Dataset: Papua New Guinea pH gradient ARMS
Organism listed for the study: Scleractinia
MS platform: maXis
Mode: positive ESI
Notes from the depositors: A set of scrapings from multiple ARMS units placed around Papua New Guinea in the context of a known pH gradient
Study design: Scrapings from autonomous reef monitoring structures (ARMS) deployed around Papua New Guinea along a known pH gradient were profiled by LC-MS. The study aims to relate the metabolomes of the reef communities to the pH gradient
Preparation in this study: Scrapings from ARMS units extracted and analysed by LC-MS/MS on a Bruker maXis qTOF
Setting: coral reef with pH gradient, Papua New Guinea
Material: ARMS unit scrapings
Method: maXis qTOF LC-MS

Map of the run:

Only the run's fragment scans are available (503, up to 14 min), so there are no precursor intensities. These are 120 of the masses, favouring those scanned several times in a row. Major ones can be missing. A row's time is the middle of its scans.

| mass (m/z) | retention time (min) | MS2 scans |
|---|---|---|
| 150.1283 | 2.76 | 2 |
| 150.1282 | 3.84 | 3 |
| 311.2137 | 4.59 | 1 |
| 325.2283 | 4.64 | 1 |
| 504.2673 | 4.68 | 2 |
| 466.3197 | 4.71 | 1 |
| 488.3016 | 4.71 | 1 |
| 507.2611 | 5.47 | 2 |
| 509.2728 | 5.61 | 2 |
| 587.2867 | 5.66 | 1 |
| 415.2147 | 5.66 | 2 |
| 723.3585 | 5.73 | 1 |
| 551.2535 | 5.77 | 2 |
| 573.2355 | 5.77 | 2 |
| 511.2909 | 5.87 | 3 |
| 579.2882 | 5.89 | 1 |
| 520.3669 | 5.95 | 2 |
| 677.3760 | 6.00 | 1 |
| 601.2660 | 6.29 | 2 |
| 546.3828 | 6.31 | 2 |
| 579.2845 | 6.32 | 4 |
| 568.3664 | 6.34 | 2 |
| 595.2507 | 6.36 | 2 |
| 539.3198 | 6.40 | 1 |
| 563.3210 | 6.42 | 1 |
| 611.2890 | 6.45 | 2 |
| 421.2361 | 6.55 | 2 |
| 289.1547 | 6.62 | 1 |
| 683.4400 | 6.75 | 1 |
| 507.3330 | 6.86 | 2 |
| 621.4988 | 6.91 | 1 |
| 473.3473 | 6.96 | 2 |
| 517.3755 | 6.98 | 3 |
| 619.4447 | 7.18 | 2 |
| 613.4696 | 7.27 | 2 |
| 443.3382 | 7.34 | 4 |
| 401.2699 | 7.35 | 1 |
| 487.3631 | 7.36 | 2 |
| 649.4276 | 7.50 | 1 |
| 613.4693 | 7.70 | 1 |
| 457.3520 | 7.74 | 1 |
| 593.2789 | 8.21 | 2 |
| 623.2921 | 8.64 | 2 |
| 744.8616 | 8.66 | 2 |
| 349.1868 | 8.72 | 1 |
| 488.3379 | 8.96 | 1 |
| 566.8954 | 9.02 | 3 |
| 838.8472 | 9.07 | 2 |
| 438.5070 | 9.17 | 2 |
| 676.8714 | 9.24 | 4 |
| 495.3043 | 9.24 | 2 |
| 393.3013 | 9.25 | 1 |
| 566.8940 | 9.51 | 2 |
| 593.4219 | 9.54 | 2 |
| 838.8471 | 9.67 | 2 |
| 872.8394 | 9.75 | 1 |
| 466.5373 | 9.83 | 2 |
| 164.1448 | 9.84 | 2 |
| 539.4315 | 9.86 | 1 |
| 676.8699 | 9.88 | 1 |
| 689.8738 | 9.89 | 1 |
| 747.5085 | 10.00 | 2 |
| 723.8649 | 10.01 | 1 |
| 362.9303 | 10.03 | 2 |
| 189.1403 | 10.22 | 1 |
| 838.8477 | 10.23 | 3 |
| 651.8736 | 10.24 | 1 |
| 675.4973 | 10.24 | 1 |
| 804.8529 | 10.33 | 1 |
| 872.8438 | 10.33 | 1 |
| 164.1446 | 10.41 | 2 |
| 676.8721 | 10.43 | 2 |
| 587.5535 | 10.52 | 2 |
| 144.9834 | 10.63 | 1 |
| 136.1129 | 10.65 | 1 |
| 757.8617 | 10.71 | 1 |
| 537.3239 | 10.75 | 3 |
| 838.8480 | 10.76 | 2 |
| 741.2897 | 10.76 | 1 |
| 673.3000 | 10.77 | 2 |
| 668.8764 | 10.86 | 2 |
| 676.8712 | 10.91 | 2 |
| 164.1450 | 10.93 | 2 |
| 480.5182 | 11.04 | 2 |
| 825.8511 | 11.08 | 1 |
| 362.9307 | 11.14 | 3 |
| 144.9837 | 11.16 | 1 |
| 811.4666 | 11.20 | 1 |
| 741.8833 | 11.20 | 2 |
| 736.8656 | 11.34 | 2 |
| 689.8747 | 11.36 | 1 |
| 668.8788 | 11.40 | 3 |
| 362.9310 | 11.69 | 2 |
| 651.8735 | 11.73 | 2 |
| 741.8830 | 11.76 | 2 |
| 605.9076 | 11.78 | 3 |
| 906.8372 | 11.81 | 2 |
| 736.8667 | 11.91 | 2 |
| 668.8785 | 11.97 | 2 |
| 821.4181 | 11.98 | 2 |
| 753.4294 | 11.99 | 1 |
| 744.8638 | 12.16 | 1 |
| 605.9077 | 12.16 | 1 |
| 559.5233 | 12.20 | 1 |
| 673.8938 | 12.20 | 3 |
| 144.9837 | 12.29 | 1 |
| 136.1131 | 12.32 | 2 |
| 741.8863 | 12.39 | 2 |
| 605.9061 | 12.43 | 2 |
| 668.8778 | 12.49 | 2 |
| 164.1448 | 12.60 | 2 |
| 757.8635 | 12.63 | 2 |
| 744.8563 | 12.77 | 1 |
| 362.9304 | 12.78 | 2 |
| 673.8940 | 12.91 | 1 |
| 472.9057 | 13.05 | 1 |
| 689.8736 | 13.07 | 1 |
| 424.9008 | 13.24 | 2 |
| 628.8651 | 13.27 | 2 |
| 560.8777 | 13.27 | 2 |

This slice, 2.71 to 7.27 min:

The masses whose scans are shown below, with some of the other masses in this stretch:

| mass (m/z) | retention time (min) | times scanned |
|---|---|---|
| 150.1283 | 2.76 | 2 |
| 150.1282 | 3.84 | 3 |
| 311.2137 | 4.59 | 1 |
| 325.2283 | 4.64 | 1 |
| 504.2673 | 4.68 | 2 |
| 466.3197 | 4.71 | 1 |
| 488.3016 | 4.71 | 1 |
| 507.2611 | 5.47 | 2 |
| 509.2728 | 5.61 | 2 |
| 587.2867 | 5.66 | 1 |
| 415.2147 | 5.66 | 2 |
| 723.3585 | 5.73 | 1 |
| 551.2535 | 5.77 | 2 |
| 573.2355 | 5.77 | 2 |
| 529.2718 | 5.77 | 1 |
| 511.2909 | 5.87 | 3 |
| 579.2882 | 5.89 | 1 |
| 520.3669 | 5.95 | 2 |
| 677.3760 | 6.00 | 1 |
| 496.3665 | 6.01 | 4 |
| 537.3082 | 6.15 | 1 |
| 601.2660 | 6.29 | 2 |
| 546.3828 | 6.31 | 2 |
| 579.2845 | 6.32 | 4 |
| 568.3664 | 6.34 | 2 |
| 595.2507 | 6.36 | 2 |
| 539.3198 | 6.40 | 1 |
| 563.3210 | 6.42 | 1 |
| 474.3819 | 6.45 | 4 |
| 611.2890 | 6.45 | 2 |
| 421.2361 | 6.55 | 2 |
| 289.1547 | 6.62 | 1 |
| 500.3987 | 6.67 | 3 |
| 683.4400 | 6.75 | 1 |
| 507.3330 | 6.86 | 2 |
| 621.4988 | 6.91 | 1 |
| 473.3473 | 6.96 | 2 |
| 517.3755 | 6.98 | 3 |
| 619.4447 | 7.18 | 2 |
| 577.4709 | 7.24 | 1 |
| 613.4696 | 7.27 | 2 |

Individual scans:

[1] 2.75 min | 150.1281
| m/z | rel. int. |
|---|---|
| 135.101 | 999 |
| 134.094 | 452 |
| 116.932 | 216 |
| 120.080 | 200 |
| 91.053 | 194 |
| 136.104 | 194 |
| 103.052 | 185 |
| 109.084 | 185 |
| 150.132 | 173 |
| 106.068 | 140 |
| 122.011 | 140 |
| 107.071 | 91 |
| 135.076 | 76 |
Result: Composition C10H16N+; not identified further. This scan alone may not settle the call. Some main peaks are unassigned, so the spectrum may be mixed.

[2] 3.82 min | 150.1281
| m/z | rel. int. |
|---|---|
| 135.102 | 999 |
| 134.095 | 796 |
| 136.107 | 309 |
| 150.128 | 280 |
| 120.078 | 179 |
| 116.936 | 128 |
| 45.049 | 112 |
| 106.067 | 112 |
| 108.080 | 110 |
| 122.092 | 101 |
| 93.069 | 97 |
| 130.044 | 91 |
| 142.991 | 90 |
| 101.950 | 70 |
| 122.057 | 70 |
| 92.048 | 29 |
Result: Ion formula probably C10H16N+. This scan alone may not settle the call. Estimated probability 0.88.
Peak assignments:
m/z 93.069 C7H9+ (loss of C3H7N)
m/z 108.080 C7H10N+ (loss of C3H6)
m/z 134.095 C9H12N+ (loss of CH4)
m/z 150.128 precursor

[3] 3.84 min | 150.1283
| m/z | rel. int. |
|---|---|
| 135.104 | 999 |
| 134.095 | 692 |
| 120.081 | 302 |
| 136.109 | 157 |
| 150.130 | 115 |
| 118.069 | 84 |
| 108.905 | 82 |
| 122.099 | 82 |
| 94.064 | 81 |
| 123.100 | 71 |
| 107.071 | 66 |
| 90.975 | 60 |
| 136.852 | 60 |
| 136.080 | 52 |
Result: Ion formula probably C10H16N+. This scan alone may not settle the call. Estimated probability 0.90.
Peak assignments:
m/z 94.064 C6H8N+ (loss of C4H8)
m/z 120.081 C8H10N+ (loss of C2H6)
m/z 134.095 C9H12N+ (loss of CH4)

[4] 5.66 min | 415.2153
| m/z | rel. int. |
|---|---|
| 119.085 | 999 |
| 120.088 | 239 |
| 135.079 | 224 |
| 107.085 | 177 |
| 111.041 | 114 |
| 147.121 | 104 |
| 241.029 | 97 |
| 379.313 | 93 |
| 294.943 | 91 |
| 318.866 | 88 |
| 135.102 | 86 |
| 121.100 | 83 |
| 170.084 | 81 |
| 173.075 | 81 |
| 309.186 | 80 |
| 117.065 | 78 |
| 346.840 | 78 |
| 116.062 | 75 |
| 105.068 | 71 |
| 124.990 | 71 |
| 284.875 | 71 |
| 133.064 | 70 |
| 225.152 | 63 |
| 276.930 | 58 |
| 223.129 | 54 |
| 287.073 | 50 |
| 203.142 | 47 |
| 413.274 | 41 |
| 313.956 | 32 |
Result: Ion formula probably C24H31O6+. Estimated probability 0.74.
Peak assignments:
m/z 105.068 C8H9+
m/z 107.085 C8H11+
m/z 119.085 C9H11+
m/z 121.100 C9H13+
m/z 133.064 C9H9O+
m/z 135.079 C9H11O+
m/z 135.102 C6H15O3+
m/z 203.142 C14H19O+
m/z 309.186 C21H25O2+

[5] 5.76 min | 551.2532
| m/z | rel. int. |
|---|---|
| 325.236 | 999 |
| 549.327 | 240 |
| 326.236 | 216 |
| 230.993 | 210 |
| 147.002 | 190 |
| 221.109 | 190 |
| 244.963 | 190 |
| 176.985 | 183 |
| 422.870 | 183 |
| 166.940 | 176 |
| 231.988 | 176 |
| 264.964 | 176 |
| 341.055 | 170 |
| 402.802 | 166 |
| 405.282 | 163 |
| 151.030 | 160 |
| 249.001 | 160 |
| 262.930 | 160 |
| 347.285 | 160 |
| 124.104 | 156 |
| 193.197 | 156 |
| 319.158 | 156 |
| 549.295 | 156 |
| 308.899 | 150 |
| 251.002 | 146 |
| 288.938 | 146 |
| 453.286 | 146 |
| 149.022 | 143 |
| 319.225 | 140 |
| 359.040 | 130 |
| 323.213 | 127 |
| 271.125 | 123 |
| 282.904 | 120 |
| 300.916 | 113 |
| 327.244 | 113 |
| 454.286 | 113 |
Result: Ion formula probably C23H44NaO11S+. This scan alone may not settle the call.

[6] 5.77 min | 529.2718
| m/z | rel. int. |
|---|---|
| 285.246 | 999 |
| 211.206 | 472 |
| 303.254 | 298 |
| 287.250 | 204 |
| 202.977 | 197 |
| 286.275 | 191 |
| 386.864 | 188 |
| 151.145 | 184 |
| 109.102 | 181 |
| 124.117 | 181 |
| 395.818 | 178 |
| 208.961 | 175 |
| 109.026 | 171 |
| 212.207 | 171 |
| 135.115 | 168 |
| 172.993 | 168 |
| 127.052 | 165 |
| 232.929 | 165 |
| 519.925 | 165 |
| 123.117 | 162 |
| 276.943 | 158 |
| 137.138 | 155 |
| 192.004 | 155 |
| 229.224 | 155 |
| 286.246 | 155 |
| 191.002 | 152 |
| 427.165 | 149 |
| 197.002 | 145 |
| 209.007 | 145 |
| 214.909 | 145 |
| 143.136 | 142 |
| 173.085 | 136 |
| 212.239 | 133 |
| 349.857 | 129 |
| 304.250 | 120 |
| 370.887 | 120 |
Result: Ion formula probably C23H45O11S+. Some main peaks are unassigned, so the spectrum may be mixed.

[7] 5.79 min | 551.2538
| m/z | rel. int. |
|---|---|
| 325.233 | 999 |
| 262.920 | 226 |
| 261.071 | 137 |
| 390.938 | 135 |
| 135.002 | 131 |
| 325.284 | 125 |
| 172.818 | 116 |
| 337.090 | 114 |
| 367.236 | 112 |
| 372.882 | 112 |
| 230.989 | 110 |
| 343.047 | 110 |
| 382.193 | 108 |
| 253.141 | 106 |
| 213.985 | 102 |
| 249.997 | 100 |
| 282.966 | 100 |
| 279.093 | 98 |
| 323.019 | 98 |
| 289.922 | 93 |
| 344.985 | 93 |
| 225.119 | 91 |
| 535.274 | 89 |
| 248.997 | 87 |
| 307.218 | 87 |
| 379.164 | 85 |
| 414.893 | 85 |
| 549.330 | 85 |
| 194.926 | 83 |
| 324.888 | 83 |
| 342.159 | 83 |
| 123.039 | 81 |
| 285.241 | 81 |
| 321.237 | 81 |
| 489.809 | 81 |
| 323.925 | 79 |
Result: Tentatively the lipid SQMG 14:0 (C23H44O11S, [M+Na]+). This scan alone may not settle the call. Estimated probability 0.63.
Peak assignments:
m/z 123.039 C5H8NaO2+
m/z 285.241 C17H33O3+
m/z 321.237 C18H34NaO3+

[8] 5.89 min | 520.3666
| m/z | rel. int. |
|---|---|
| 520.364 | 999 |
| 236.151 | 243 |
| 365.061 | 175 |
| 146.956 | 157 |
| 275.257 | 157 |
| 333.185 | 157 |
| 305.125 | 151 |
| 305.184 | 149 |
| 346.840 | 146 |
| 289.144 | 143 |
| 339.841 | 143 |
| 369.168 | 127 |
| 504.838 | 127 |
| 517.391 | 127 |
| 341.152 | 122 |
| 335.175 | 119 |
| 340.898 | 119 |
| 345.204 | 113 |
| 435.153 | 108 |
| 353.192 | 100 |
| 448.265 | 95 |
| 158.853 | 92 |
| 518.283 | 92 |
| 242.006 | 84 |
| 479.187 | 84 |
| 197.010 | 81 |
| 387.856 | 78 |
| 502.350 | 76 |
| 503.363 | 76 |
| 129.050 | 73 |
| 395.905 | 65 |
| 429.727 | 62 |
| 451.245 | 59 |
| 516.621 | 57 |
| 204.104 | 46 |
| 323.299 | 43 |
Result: Ion formula probably C30H50NO6+. This ion alone may not settle the call.

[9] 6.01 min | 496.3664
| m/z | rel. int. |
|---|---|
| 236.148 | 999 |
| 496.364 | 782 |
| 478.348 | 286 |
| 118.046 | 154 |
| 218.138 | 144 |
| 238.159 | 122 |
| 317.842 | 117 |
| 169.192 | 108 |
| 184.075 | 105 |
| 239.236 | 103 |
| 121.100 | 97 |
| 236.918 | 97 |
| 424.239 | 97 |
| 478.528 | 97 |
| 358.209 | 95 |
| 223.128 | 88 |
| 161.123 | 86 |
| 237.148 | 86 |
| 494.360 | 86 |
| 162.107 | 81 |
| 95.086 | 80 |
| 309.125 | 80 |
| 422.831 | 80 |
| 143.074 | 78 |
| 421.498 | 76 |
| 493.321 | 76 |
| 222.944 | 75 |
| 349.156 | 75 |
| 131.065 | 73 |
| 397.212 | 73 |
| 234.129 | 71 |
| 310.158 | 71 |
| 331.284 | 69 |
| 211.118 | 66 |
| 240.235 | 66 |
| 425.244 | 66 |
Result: Ion formula probably C28H50NO6+. This scan alone may not settle the call. Estimated probability 0.80.
Peak assignments:
m/z 95.086 C7H11+
m/z 121.100 C9H13+
m/z 184.075 C12H10NO+
m/z 211.118 C8H19O6+
m/z 218.138 C10H20NO4+
m/z 234.129 C17H16N+
m/z 236.148 C10H22NO5+
m/z 237.148 C14H21O3+
m/z 238.159 C17H20N+
m/z 239.236 C16H31O+
m/z 331.284 C19H39O4+
m/z 478.348 C28H48NO5+ (loss of H2O)

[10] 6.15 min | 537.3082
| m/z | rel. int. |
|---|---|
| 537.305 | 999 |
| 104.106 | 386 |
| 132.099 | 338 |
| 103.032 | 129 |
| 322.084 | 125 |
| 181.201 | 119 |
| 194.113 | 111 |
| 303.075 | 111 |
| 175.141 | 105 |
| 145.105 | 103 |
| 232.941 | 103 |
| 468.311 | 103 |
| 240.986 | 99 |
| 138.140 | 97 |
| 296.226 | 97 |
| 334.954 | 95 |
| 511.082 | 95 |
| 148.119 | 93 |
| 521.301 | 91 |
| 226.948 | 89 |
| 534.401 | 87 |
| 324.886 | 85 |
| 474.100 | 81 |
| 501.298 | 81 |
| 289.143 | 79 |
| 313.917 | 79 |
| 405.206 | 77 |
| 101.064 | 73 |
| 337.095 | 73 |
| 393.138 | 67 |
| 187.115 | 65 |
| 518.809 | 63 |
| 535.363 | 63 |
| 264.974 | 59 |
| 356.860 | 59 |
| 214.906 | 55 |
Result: Ion formula probably C24H52NaO7P2+. This ion alone may not settle the call.

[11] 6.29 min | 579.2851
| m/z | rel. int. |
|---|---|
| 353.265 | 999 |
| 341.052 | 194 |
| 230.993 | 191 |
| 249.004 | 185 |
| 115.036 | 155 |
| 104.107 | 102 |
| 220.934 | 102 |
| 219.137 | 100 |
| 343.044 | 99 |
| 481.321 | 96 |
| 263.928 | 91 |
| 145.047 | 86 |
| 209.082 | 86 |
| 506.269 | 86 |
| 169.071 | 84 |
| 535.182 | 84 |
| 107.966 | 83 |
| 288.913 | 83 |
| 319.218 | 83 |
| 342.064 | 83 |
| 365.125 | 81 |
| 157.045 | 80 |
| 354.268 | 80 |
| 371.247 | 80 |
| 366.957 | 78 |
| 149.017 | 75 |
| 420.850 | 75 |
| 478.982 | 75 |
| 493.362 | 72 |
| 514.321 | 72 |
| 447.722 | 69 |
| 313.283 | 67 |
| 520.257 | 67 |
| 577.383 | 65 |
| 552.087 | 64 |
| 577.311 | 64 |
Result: Tentatively the lipid SQMG 16:0 (C25H48O11S, [M+Na]+). Estimated probability 0.60.
Peak assignments:
m/z 115.036 C3H8NaO3+
m/z 145.047 C4H10NaO4+
m/z 169.071 C5H13O6+
m/z 220.934 C3H2NaO8S+

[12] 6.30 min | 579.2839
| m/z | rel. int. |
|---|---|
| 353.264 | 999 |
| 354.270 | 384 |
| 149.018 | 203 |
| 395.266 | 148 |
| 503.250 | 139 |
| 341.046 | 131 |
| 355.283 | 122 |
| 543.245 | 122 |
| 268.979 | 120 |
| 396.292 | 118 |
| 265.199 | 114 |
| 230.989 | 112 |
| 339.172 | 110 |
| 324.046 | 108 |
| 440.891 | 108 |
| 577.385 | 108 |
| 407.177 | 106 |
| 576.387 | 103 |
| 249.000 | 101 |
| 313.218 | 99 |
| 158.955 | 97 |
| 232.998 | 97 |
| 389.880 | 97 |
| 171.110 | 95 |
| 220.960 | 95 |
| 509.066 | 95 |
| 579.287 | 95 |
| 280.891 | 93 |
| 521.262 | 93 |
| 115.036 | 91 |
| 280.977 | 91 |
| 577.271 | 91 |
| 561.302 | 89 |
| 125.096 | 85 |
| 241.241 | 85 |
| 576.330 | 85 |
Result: Tentatively the lipid SQMG 16:0 (C25H48O11S, [M+Na]+). Estimated probability 0.52.
Peak assignments:
m/z 115.036 C3H8NaO3+
m/z 125.096 C8H13O+
m/z 232.998 C4H9O9S+
m/z 395.266 C19H39O8+

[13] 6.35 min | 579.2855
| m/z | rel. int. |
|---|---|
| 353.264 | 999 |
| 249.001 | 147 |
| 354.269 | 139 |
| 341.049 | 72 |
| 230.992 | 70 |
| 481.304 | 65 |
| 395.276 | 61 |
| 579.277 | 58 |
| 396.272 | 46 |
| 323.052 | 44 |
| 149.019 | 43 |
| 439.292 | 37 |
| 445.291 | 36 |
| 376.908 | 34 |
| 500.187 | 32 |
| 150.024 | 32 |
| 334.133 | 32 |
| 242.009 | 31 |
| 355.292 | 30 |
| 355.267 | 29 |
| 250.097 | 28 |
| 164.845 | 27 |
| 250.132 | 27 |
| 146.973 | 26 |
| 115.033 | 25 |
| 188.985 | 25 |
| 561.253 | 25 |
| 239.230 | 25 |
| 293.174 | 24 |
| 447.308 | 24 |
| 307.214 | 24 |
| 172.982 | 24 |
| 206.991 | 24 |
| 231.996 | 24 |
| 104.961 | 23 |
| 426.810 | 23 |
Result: Likely the lipid SQMG 16:0 (C25H48O11S, [M+Na]+). Estimated probability 0.71.
Peak assignments:
m/z 481.304 C23H45O10+ (loss of C2H3NaOS)
m/z 579.277 precursor

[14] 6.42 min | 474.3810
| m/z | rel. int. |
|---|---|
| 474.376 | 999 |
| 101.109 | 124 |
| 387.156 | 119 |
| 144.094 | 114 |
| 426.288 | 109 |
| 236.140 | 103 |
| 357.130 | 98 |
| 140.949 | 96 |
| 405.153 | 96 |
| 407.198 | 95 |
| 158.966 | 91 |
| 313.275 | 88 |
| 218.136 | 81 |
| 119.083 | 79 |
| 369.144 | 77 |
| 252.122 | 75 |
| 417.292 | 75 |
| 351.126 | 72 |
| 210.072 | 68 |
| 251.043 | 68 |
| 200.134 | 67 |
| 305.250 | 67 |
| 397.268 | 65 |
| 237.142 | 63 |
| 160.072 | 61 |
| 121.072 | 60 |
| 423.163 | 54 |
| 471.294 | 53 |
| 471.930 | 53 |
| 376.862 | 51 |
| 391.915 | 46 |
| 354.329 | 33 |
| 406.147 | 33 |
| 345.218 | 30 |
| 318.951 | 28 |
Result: Ion formula probably C26H52NO6+. This scan alone may not settle the call.

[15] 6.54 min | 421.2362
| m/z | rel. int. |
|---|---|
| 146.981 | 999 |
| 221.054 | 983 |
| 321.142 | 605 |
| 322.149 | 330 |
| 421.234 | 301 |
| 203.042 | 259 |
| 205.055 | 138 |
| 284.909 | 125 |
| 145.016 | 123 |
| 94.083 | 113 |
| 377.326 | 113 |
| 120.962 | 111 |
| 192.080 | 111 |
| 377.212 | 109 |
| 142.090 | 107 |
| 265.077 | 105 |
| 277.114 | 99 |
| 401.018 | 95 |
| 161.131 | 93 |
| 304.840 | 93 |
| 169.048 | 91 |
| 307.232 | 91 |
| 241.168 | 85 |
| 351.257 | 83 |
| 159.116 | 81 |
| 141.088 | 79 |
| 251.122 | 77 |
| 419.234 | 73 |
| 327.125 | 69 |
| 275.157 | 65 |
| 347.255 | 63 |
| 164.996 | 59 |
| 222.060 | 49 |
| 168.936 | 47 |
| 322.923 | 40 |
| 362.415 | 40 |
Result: Tentatively Tri(butoxyethyl)phosphate, CCCCOCCOP(=O)(OCCOCCCC)OCCOCCCC (C18H39O7P, [M+Na]+). Estimated probability 0.61. Likely class: Organic phosphoric acids and derivatives.
Possible structures for C18H39O7P [M+Na]+ (probability):
Tri(butoxyethyl)phosphate, CCCCOCCOP(=O)(OCCOCCCC)OCCOCCCC 65%
none of these 35%
Peak assignments:
m/z 141.088 C6H14NaO2+
m/z 146.981 C2H5NaO4P+
m/z 159.116 C12H15+
m/z 203.042 C6H13NaO4P+
m/z 221.054 C6H15NaO5P+
m/z 277.114 C10H23NaO5P+
m/z 321.142 C12H27NaO6P+
m/z 421.234 precursor

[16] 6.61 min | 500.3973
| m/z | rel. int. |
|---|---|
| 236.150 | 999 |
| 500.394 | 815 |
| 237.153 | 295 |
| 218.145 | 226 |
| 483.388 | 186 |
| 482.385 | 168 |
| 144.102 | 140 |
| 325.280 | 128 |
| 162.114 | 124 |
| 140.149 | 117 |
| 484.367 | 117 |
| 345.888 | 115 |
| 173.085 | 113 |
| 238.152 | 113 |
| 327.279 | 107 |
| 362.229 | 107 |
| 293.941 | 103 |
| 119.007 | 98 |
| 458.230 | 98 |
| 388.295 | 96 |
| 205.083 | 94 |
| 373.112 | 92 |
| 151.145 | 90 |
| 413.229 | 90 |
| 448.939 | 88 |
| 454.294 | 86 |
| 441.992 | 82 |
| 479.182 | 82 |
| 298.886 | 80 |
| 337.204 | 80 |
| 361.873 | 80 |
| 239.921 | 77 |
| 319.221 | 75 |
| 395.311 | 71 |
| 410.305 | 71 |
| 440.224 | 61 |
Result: Ion formula probably C28H54NO6+. Estimated probability 0.58.
Peak assignments:
m/z 144.102 C7H14NO2+
m/z 162.114 C7H16NO3+
m/z 205.083 C12H13O3+
m/z 236.150 C10H22NO5+
m/z 395.311 C24H43O4+
m/z 482.385 C28H52NO5+ (loss of H2O)
m/z 484.367 C27H50NO6+ (loss of CH4)
m/z 500.394 precursor

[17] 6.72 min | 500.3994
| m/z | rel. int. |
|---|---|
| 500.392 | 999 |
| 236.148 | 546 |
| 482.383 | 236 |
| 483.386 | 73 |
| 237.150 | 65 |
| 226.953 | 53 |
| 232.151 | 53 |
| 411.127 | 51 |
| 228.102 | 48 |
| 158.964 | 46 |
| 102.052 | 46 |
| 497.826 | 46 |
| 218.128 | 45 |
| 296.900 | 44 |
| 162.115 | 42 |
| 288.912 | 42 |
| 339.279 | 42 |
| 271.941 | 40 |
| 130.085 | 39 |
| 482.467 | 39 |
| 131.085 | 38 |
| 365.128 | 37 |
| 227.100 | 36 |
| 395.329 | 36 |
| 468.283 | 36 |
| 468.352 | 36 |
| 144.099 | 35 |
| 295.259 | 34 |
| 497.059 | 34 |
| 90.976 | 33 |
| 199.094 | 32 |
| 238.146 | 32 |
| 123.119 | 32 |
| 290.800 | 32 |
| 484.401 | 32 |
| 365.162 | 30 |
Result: Ion formula probably C28H54NO6+. This scan alone may not settle the call. Estimated probability 0.79.
Peak assignments:
m/z 130.085 C6H12NO2+
m/z 131.085 C10H11+
m/z 199.094 C10H15O4+
m/z 232.151 C11H22NO4+
m/z 236.148 C10H22NO5+
m/z 295.259 C19H35O2+
m/z 482.383 C28H52NO5+ (loss of H2O)
m/z 500.392 precursor

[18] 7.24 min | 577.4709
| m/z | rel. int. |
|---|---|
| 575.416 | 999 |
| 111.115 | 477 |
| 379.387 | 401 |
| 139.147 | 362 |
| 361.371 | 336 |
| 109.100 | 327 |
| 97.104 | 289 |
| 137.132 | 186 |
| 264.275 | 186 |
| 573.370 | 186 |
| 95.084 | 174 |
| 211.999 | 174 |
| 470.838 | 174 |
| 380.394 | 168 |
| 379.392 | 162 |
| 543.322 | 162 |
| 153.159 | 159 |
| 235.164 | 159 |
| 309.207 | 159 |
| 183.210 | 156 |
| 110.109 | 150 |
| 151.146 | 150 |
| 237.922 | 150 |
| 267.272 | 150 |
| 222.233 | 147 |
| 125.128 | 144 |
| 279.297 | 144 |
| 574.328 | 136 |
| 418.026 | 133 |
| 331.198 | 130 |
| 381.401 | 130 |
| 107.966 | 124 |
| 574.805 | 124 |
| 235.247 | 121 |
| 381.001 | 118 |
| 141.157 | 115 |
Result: Ion formula probably C32H65O8+. Some main peaks are unassigned, so the spectrum may be mixed.

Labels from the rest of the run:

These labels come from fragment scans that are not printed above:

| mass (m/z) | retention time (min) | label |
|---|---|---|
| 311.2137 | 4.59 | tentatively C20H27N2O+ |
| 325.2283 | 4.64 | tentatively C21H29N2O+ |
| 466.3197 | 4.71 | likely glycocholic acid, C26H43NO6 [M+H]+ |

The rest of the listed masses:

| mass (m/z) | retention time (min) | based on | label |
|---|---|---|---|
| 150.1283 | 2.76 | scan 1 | probably C10H16N+ (the spectrum may be mixed) |
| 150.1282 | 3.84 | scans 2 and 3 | tentatively C10H16N+ |
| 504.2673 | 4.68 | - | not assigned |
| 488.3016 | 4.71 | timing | probably [M+Na]+ of the molecule that gives 466.3197 (likely glycocholic acid) |
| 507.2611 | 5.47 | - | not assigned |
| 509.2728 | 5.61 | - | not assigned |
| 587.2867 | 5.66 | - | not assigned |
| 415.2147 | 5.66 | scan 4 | tentatively C24H31O6+ |
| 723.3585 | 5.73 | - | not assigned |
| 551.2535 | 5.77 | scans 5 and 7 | tentatively SQMG 14:0, C23H44O11S [M+Na]+ |
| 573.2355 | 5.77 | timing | probably [M+2Na-H]+ of the molecule that gives 551.2535 (tentatively SQMG 14:0) |
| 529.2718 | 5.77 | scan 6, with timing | probably [M+H]+ of the molecule that gives 551.2535 (tentatively SQMG 14:0) |
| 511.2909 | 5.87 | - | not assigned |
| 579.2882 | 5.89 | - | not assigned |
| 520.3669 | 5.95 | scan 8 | tentatively C30H50NO6+ |
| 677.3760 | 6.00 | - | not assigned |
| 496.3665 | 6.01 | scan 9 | tentatively C28H50NO6+ |
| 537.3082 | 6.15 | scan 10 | tentatively C24H52NaO7P2+ |
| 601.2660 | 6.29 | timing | probably [M+2Na-H]+ of the molecule that gives 579.2845 (likely SQMG 16:0) |
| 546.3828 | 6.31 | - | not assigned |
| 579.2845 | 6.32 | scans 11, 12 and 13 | likely SQMG 16:0, C25H48O11S [M+Na]+ |
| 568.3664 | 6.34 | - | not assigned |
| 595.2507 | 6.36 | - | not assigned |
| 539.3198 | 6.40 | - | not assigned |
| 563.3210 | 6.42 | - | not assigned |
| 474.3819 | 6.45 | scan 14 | tentatively C26H52NO6+ |
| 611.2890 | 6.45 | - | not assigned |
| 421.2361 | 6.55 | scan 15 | tentatively Tri(butoxyethyl)phosphate, C18H39O7P [M+Na]+, usually a lab contaminant |
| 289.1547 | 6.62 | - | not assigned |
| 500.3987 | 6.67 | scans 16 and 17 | tentatively C28H54NO6+ |
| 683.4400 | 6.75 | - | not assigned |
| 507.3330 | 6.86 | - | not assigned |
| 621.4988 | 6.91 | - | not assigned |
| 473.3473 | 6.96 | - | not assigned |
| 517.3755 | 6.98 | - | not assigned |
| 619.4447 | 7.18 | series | probably a PEG-type polymer or detergent, in a series with steps of C2H4O |
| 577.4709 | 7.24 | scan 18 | tentatively C32H65O8+ (the spectrum may be mixed) |
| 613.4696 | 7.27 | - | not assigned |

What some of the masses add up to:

- At 4.71 min, 2 masses probably come from one molecule, likely glycocholic acid (C26H43NO6): 466.3197 [M+H]+ and 488.3016 [M+Na]+.
- At 5.77 min, 3 masses probably come from one molecule, tentatively SQMG 14:0 (C23H44O11S): 551.2535 [M+Na]+, 529.2718 [M+H]+ and 573.2355 [M+2Na-H]+.
- At 6.32 min, 2 masses probably come from one molecule, likely SQMG 16:0 (C25H48O11S): 579.2845 [M+Na]+ and 601.2660 [M+2Na-H]+.